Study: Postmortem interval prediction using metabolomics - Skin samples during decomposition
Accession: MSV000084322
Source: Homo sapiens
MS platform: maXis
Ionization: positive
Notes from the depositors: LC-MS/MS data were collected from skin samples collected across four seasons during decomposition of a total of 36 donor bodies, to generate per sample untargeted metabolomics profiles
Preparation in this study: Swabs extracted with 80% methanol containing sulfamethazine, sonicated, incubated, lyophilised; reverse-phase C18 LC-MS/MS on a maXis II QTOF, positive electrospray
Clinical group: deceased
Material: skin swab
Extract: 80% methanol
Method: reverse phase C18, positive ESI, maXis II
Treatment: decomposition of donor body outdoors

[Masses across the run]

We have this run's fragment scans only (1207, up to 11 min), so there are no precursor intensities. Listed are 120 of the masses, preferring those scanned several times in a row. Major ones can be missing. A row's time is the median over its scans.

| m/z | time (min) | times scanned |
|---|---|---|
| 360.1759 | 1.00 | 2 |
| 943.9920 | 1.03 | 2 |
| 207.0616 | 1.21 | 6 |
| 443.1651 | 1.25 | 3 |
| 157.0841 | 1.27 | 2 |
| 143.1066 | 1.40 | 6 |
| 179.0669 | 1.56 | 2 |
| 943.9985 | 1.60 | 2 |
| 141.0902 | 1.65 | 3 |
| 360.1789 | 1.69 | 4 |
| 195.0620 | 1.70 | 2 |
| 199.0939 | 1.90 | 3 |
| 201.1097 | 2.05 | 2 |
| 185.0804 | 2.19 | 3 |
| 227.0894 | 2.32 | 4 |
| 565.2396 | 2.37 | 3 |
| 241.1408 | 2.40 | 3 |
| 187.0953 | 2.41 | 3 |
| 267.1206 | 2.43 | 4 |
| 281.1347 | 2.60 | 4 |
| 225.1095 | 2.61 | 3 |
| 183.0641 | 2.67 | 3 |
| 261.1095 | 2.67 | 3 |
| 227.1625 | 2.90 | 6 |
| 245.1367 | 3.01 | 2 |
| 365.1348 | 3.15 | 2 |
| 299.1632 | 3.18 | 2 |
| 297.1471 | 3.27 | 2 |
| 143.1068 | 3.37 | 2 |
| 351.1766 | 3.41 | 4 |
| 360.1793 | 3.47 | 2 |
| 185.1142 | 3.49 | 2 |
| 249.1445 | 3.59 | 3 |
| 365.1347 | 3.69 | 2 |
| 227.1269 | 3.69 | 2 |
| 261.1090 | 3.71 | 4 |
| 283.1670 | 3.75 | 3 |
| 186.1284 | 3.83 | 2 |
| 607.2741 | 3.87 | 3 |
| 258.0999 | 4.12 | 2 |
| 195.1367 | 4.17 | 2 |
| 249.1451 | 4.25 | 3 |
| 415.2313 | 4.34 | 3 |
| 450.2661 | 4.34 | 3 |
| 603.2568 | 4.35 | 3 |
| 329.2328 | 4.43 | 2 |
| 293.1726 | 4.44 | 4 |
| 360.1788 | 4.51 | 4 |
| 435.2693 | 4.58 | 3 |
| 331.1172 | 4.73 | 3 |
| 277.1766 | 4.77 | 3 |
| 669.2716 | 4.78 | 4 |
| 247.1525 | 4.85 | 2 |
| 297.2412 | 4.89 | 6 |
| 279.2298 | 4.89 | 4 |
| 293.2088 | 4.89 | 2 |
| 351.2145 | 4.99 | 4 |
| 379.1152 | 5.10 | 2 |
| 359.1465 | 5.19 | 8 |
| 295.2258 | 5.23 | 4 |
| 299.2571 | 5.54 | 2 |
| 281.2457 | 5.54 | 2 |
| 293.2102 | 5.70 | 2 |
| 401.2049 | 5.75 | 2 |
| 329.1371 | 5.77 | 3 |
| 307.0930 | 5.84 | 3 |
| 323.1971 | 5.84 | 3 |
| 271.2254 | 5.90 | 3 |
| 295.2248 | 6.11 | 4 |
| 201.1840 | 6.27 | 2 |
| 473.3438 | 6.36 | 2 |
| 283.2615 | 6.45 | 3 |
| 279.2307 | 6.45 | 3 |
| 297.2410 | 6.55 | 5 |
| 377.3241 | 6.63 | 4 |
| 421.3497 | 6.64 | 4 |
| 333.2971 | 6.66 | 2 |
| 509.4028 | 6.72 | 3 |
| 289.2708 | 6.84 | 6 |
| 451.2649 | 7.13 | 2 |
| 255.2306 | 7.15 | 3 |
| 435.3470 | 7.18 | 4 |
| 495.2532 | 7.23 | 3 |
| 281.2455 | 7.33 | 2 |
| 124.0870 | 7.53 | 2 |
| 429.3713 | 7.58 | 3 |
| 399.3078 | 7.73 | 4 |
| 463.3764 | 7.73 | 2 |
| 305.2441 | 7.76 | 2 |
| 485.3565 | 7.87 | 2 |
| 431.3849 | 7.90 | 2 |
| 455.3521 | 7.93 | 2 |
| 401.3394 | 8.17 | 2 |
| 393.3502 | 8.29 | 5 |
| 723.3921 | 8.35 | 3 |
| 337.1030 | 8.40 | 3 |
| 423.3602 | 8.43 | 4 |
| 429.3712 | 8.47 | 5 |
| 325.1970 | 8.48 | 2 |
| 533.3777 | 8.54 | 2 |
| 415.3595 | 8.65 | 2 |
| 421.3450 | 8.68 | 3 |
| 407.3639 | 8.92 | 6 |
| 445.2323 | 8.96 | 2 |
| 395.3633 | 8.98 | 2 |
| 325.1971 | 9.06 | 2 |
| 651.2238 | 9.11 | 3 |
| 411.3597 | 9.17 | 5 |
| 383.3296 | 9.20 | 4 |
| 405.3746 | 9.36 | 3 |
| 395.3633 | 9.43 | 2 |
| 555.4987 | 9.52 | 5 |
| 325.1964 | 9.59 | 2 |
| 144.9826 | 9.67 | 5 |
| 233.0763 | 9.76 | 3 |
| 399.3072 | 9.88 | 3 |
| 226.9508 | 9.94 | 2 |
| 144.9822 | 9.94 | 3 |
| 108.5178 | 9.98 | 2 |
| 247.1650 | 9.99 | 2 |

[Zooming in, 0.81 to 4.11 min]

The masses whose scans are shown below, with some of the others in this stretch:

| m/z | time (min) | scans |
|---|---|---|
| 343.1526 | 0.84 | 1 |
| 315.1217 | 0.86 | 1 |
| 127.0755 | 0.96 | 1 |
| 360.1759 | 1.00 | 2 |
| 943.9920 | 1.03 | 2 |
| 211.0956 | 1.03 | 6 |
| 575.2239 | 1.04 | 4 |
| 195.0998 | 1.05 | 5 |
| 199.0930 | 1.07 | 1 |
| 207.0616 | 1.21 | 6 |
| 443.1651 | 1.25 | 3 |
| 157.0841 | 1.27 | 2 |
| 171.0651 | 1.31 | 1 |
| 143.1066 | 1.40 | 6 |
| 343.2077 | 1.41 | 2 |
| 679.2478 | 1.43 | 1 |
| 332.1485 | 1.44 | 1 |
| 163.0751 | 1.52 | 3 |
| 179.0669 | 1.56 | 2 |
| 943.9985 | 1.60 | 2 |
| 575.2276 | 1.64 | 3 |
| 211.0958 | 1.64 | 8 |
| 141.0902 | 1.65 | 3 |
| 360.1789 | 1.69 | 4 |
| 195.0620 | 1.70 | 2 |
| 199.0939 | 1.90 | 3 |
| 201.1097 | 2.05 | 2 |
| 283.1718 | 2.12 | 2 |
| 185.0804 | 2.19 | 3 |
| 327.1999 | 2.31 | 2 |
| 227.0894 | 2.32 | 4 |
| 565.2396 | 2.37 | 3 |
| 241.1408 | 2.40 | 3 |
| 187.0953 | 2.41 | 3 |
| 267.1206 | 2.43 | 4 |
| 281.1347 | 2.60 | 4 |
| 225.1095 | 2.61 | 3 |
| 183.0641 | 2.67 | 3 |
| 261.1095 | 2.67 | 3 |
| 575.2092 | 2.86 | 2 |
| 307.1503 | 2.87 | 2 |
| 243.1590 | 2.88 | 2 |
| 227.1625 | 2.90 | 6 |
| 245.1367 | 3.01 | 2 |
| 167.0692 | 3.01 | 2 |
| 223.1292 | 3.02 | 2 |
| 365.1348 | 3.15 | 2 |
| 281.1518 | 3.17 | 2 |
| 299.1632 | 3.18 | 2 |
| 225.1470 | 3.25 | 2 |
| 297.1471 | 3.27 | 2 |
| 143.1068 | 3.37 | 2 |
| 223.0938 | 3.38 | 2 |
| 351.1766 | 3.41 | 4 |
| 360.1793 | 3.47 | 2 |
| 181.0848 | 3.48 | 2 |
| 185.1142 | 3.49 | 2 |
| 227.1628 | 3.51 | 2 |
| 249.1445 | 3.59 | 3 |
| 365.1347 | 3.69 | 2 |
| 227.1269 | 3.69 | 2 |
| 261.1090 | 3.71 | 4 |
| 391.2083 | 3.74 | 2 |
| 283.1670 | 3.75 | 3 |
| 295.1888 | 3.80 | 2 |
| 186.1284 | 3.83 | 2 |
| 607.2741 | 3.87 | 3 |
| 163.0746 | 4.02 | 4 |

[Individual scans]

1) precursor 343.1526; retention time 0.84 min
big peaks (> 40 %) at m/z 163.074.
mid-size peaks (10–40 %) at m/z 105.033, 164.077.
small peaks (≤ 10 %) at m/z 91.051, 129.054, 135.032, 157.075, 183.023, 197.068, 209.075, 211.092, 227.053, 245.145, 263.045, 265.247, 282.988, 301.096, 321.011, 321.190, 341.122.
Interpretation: Likely Di(propylene glycol) dibenzoate, CC(COCC(C)OC(=O)c1ccccc1)OC(=O)c1ccccc1 (C20H22O5, [M+H]+). This scan alone may not settle the call.
Annotated peaks: 105.033 C7H5O+ benzoyl; 163.074 C10H11O2+ (piece *CC(C)OC(=O)c1ccccc1)
Structure candidates for C20H22O5 [M+H]+, most likely first: Di(propylene glycol) dibenzoate, CC(COCC(C)OC(=O)c1ccccc1)OC(=O)c1ccccc1: 76%; other: 24%

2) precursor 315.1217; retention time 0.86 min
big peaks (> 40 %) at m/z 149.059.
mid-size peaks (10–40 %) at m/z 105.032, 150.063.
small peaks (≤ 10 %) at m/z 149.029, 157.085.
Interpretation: Likely Diethylene glycol dibenzoate, O=C(OCCOCCOC(=O)c1ccccc1)c1ccccc1 (C18H18O5, [M+H]+).
Annotated peaks: 105.032 C7H5O+ benzoyl; 149.059 C9H9O2+ (piece *CCOC(=O)c1ccccc1)
Structure candidates for C18H18O5 [M+H]+, most likely first: Diethylene glycol dibenzoate, O=C(OCCOCCOC(=O)c1ccccc1)c1ccccc1: 83%; other: 17%

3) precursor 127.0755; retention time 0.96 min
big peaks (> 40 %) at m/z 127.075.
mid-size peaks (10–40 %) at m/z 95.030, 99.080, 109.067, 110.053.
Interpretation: Ion formula probably C7H11O2+.

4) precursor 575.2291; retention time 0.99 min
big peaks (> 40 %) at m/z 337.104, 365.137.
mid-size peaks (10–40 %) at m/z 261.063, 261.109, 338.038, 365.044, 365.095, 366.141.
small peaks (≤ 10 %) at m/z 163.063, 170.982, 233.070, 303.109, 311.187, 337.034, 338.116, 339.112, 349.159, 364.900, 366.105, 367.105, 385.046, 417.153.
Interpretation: Ion C31H36NaO9+, likely [M+Na]+ of C31H36O9; structure open. This scan alone may not settle the call.
Annotated peaks: 261.063 C10H13O8+; 261.109 C13H18NaO4+; 303.109 C13H19O8+; 311.187 C17H27O5+; 367.105 C17H19O9+

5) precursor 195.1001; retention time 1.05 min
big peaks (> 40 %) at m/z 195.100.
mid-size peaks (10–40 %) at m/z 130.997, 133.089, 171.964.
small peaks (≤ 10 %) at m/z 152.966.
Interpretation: Ion formula probably C11H15O3+. This scan alone may not settle the call.

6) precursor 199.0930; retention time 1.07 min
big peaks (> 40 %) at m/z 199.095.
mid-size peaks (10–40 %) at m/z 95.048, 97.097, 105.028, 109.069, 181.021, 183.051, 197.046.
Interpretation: Ion formula probably C8H16NaO4+. Another ion of the same compound would help confirm this.

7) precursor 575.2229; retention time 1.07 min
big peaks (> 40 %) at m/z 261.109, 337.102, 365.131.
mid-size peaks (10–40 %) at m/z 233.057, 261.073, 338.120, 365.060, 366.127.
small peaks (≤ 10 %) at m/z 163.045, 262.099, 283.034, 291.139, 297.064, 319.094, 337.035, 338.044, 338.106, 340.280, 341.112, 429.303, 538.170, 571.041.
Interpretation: Ion C31H36NaO9+, likely [M+Na]+ of C31H36O9; structure open. This scan alone may not settle the call.
Annotated peaks: 233.057 C14H10NaO2+; 261.109 C13H18NaO4+; 297.064 C13H13O8+; 337.102 C18H18NaO5+; 341.112 C21H18NaO3+; 365.060 C18H14NaO7+

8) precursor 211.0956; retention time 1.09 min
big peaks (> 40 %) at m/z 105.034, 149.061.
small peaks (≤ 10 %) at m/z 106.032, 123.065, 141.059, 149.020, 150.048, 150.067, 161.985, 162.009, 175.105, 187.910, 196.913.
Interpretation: Likely 2-(2-Hydroxyethoxy)ethyl benzoate, O=C(OCCOCCO)c1ccccc1 (C11H14O4, [M+H]+). Likely class: Benzene and substituted derivatives.
Annotated peaks: 105.034 C7H5O+ benzoyl; 123.065 C4H11O4+ (C7H4 lost); 149.061 C9H9O2+ (piece *CCOC(=O)c1ccccc1)
Structure candidates for C11H14O4 [M+H]+, most likely first: 2-(2-Hydroxyethoxy)ethyl benzoate, O=C(OCCOCCO)c1ccccc1: 74%; other: 26%

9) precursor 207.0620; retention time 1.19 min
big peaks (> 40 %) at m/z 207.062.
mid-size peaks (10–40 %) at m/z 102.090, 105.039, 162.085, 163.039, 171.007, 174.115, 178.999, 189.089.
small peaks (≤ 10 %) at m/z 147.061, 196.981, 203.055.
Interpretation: Ion formula probably C9H12NaO4+. This scan alone may not settle the call.

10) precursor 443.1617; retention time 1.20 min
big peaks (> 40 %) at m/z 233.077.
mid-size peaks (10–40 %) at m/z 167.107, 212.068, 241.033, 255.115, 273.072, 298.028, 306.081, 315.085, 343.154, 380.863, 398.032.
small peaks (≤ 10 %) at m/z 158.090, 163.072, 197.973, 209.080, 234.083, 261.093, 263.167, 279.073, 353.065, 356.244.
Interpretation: Ion formula probably C22H28NaO8+. This scan alone may not settle the call.
Annotated peaks: 163.072 C8H12NaO2+; 167.107 C10H15O2+; 233.077 C11H14NaO4+; 255.115 C20H15+; 261.093 C9H18NaO7+ (C13H10O lost); 263.167 C16H23O3+ (C6H5NaO5 lost); 273.072 C13H14NaO5+ (C9H14O3 lost)

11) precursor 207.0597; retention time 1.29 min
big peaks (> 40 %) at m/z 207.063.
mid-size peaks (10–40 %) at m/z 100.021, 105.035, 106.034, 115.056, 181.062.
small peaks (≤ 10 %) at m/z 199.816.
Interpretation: Ion formula probably C9H12NaO4+. This scan alone may not settle the call.

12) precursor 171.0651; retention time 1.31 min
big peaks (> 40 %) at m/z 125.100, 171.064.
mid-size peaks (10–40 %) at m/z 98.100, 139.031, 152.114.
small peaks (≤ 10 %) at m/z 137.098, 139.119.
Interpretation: Ion formula probably C8H11O4+. This scan alone may not settle the call.

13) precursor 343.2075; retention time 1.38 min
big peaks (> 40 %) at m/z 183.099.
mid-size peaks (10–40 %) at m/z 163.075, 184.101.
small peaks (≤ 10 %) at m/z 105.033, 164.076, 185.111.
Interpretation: The ion is C16H32NaO6+.
Annotated peaks: 183.099 C8H16NaO3+ (C8H16O3 lost)

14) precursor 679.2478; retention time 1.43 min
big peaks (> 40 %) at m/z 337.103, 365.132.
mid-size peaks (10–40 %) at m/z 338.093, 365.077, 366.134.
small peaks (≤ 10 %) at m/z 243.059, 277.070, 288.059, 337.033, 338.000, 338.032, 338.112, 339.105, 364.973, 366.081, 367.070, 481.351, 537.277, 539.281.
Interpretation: Ion formula probably C35H35N8O5S+. This scan alone may not settle the call.
Structure candidates for C35H34N8O5S [M+H]+, most likely first: [C-]#[N+]C(=Cc1cc2c(s1)-c1ccc(N(C)CCOC(=O)NCc3ccc(COc4nc(N)nc5nc[nH]c45)cc3)cc1C2(C)C)C(=O)OC: 16%; COC(=O)C(C#N)=Cc1cc2c(s1)-c1ccc(N(C)CCOC(=O)NCc3ccc(COc4nc(N)nc5nc[nH]c45)cc3)cc1C2(C)C: 7%; other: 77%

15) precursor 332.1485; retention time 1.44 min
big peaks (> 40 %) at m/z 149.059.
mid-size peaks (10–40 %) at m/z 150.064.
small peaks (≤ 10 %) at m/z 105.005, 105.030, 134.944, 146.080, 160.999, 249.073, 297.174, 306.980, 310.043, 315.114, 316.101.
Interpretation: Ion C18H22NO5+, likely [M+NH4]+ of C18H18O5; structure open. This scan alone may not settle the call.
Annotated peaks: 149.059 C9H9O2+ (C9H13NO3 lost); 249.073 C13H13O5+ (C5H9N lost)
Structure candidates for C18H18O5 [M+NH4]+, most likely first: Diethylene glycol dibenzoate, O=C(OCCOCCOC(=O)c1ccccc1)c1ccccc1: 32%; other: 68%

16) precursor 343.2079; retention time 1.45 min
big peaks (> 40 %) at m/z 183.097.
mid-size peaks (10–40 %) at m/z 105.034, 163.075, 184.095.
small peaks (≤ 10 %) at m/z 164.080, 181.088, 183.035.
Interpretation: The ion is C16H32NaO6+. This scan alone may not settle the call. Some main peaks are unassigned, so the spectrum may be mixed.

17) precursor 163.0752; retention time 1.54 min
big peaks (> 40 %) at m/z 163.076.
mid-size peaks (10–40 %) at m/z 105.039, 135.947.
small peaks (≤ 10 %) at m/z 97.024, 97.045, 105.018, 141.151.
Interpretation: The ion is C10H11O2+. This scan alone may not settle the call.

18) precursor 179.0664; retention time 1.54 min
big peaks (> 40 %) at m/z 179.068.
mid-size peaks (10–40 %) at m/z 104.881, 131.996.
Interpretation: Ion formula probably C8H12NaO3+. Another ion of the same compound would help confirm this.

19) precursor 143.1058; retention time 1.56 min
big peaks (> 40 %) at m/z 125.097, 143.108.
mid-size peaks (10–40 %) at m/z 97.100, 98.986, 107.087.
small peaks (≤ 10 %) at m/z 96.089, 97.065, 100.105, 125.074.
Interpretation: Ion C8H15O2+, likely [M+H]+ of C8H14O2; structure open.
Annotated peaks: 97.065 C6H9O+ (C2H6O lost); 97.100 C7H13+ (CH2O2 lost); 107.087 C8H11+ (2 H2O lost); 125.097 C8H13O+ (H2O lost); 143.108 precursor
Structure candidates for C8H14O2 [M+H]+, most likely first: CCCC1CCCC(=O)O1: 23%; gamma-Octanolactone, CCCCC1CCC(=O)O1: 6%; other: 71%

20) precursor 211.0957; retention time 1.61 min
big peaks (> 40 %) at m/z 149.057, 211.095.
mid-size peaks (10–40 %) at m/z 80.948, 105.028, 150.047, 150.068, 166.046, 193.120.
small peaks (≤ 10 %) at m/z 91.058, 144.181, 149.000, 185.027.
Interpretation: The ion is C11H15O4+. This scan alone may not settle the call. Some main peaks are unassigned, so the spectrum may be mixed.

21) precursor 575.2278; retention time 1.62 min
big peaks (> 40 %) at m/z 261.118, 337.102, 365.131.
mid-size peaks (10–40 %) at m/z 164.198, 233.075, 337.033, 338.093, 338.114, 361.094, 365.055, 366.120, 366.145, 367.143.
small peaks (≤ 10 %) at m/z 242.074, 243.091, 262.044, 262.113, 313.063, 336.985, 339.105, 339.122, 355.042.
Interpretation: Ion formula probably C31H36NaO9+. This scan alone may not settle the call. Some main peaks are unassigned, so the spectrum may be mixed.

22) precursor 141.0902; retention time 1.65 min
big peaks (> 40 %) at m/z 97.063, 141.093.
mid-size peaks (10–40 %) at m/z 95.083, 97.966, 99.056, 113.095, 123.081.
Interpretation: The ion is C8H13O2+.
Annotated peaks: 97.063 C6H9O+ (C2H4O lost); 113.095 C7H13O+ (CO lost); 123.081 C8H11O+ (H2O lost); 141.093 precursor

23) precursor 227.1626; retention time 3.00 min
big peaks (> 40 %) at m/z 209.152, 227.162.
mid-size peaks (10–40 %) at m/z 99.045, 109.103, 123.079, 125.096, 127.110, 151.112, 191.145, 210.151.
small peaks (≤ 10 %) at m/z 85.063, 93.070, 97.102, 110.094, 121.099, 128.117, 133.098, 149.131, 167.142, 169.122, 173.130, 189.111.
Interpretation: The ion is C13H23O3+.
Annotated peaks: 93.070 C7H9+ (C6H14O3 lost); 97.102 C7H13+ (C6H10O3 lost); 99.045 C5H7O2+ (C8H16O lost); 125.096 C8H13O+ (C5H10O2 lost); 127.110 C8H15O+ (C5H8O2 lost); 151.112 C10H15O+ (C3H8O2 lost); 167.142 C11H19O+ (C2H4O2 lost); 169.122 C10H17O2+ (C3H6O lost); 191.145 C13H19O+ (2 H2O lost); 209.152 C13H21O2+ (H2O lost); 227.162 precursor

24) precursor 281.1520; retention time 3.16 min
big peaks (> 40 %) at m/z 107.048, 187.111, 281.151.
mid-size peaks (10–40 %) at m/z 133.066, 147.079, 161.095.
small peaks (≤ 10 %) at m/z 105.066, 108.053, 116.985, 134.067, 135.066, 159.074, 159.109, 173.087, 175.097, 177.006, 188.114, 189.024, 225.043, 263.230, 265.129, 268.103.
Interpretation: The ion is C19H21O2+.
Annotated peaks: 107.048 C7H7O+ (C12H14O lost); 133.066 C9H9O+ (C10H12O lost); 147.079 C10H11O+ (C9H10O lost); 161.095 C11H13O+ (C8H8O lost); 187.111 C13H15O+ (C6H6O lost); 281.151 precursor

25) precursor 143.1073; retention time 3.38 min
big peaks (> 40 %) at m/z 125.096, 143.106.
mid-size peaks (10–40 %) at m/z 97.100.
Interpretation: Ion C8H15O2+, likely [M+H]+ of C8H14O2; structure open. Likely class: Lactones.
Annotated peaks: 97.100 C7H13+ (CH2O2 lost); 125.096 C8H13O+ (H2O lost); 143.106 precursor
Structure candidates for C8H14O2 [M+H]+, most likely first: gamma-Octanolactone, CCCCC1CCC(=O)O1: 24%; CCCC1CCCC(=O)O1: 10%; 3,6,6-trimethyloxan-2-one, CC1CCC(C)(C)OC1=O: 4%; other: 62%

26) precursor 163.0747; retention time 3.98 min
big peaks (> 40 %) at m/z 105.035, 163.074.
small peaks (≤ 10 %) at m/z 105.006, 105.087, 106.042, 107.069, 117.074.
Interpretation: The ion is C10H11O2+.
Annotated peaks: 105.035 C7H5O+ (C3H6O lost); 163.074 precursor
Structure candidates, most likely first: Allyl benzoate, C=CCOC(=O)c1ccccc1 as [M+H]+: 38%; Benzoylacetone, CC(=O)CC(=O)c1ccccc1 as [M+H]+: 11%; 3-hydroxypropyl benzoate, O=C(OCCCO)c1ccccc1 as [M+H-H2O]+: 6%; other: 45%

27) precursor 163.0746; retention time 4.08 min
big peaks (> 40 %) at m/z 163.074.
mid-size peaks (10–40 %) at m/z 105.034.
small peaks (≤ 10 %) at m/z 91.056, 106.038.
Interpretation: The ion is C10H11O2+.
Annotated peaks: 105.034 C7H5O+ (C3H6O lost); 163.074 precursor
Structure candidates, most likely first: Allyl benzoate, C=CCOC(=O)c1ccccc1 as [M+H]+: 38%; Benzoylacetone, CC(=O)CC(=O)c1ccccc1 as [M+H]+: 11%; 3-hydroxypropyl benzoate, O=C(OCCCO)c1ccccc1 as [M+H-H2O]+: 6%; other: 45%

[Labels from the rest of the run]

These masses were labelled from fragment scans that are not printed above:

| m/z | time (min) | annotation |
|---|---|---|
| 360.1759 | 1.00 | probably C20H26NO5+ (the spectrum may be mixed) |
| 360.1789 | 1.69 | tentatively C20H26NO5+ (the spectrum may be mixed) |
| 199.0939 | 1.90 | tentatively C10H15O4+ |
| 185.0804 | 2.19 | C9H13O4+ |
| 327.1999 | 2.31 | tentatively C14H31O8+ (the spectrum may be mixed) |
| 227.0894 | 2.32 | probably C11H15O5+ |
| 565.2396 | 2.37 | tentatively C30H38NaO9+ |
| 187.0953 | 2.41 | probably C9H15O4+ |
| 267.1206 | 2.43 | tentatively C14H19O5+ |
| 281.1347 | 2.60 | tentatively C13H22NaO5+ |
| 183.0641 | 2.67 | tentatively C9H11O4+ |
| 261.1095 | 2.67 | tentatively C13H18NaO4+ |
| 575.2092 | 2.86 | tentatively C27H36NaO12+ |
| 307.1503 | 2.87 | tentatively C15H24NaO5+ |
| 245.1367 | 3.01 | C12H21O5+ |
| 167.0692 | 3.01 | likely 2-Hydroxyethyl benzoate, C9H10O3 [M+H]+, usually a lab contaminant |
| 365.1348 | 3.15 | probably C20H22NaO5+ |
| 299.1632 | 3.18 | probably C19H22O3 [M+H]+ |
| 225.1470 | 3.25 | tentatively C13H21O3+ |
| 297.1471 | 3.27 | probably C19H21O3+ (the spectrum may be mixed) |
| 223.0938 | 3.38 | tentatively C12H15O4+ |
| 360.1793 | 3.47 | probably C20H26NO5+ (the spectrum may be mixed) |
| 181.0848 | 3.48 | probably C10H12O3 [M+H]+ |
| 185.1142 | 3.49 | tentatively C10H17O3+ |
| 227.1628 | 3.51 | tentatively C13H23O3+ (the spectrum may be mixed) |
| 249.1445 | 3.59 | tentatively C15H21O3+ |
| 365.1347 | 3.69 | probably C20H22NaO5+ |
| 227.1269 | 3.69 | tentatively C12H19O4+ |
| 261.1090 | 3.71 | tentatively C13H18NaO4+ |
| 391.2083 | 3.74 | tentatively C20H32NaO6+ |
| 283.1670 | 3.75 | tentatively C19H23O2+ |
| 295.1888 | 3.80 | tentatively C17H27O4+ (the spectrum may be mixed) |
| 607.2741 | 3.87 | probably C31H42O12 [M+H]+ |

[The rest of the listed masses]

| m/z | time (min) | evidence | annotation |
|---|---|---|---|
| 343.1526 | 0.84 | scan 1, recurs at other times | likely Di(propylene glycol) dibenzoate, C20H22O5 [M+H]+, usually a lab contaminant (perhaps background, or a peak's tail) |
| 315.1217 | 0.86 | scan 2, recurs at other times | likely Diethylene glycol dibenzoate, C18H18O5 [M+H]+, usually a lab contaminant (perhaps background, or a peak's tail) |
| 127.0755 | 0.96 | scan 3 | tentatively C7H11O2+ |
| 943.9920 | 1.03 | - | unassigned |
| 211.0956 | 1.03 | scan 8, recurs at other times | likely 2-(2-Hydroxyethoxy)ethyl benzoate, C11H14O4 [M+H]+, usually a lab contaminant (perhaps background, or a peak's tail) |
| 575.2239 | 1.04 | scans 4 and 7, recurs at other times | probably C31H36O9 [M+Na]+ (perhaps background, or a peak's tail) |
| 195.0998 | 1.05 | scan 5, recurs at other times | tentatively C11H15O3+ (perhaps background, or a peak's tail) |
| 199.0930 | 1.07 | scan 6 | tentatively C8H16NaO4+ |
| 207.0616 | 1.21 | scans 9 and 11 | tentatively C9H12NaO4+ |
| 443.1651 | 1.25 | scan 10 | tentatively C22H28NaO8+ |
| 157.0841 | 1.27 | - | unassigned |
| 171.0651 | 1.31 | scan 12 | tentatively C8H11O4+ |
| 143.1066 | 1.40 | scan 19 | probably C8H14O2 [M+H]+ |
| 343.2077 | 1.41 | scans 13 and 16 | C16H32NaO6+ |
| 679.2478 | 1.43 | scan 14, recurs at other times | tentatively C35H35N8O5S+ (perhaps background, or a peak's tail) |
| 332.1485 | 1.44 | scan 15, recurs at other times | probably C18H18O5 [M+NH4]+ (perhaps background, or a peak's tail) |
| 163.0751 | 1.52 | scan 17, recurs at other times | probably C10H11O2+ (perhaps background, or a peak's tail) |
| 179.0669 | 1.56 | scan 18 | tentatively C8H12NaO3+ |
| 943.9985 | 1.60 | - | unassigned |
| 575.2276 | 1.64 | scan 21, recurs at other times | tentatively C31H36NaO9+ (the spectrum may be mixed) (perhaps background, or a peak's tail) |
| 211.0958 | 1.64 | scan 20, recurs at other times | probably C11H15O4+ (the spectrum may be mixed) (perhaps background, or a peak's tail) |
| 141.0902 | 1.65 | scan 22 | C8H13O2+ |
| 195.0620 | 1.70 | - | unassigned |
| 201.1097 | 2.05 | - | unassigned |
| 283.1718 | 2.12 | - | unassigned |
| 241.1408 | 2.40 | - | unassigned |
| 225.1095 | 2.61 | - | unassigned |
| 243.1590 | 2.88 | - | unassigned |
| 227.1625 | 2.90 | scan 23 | C13H23O3+ |
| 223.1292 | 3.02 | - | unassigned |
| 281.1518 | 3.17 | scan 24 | C19H21O2+ |
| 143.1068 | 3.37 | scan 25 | probably C8H14O2 [M+H]+ |
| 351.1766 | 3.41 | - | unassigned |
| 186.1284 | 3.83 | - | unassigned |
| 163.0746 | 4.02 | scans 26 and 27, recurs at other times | C10H11O2+ (perhaps background, or a peak's tail) |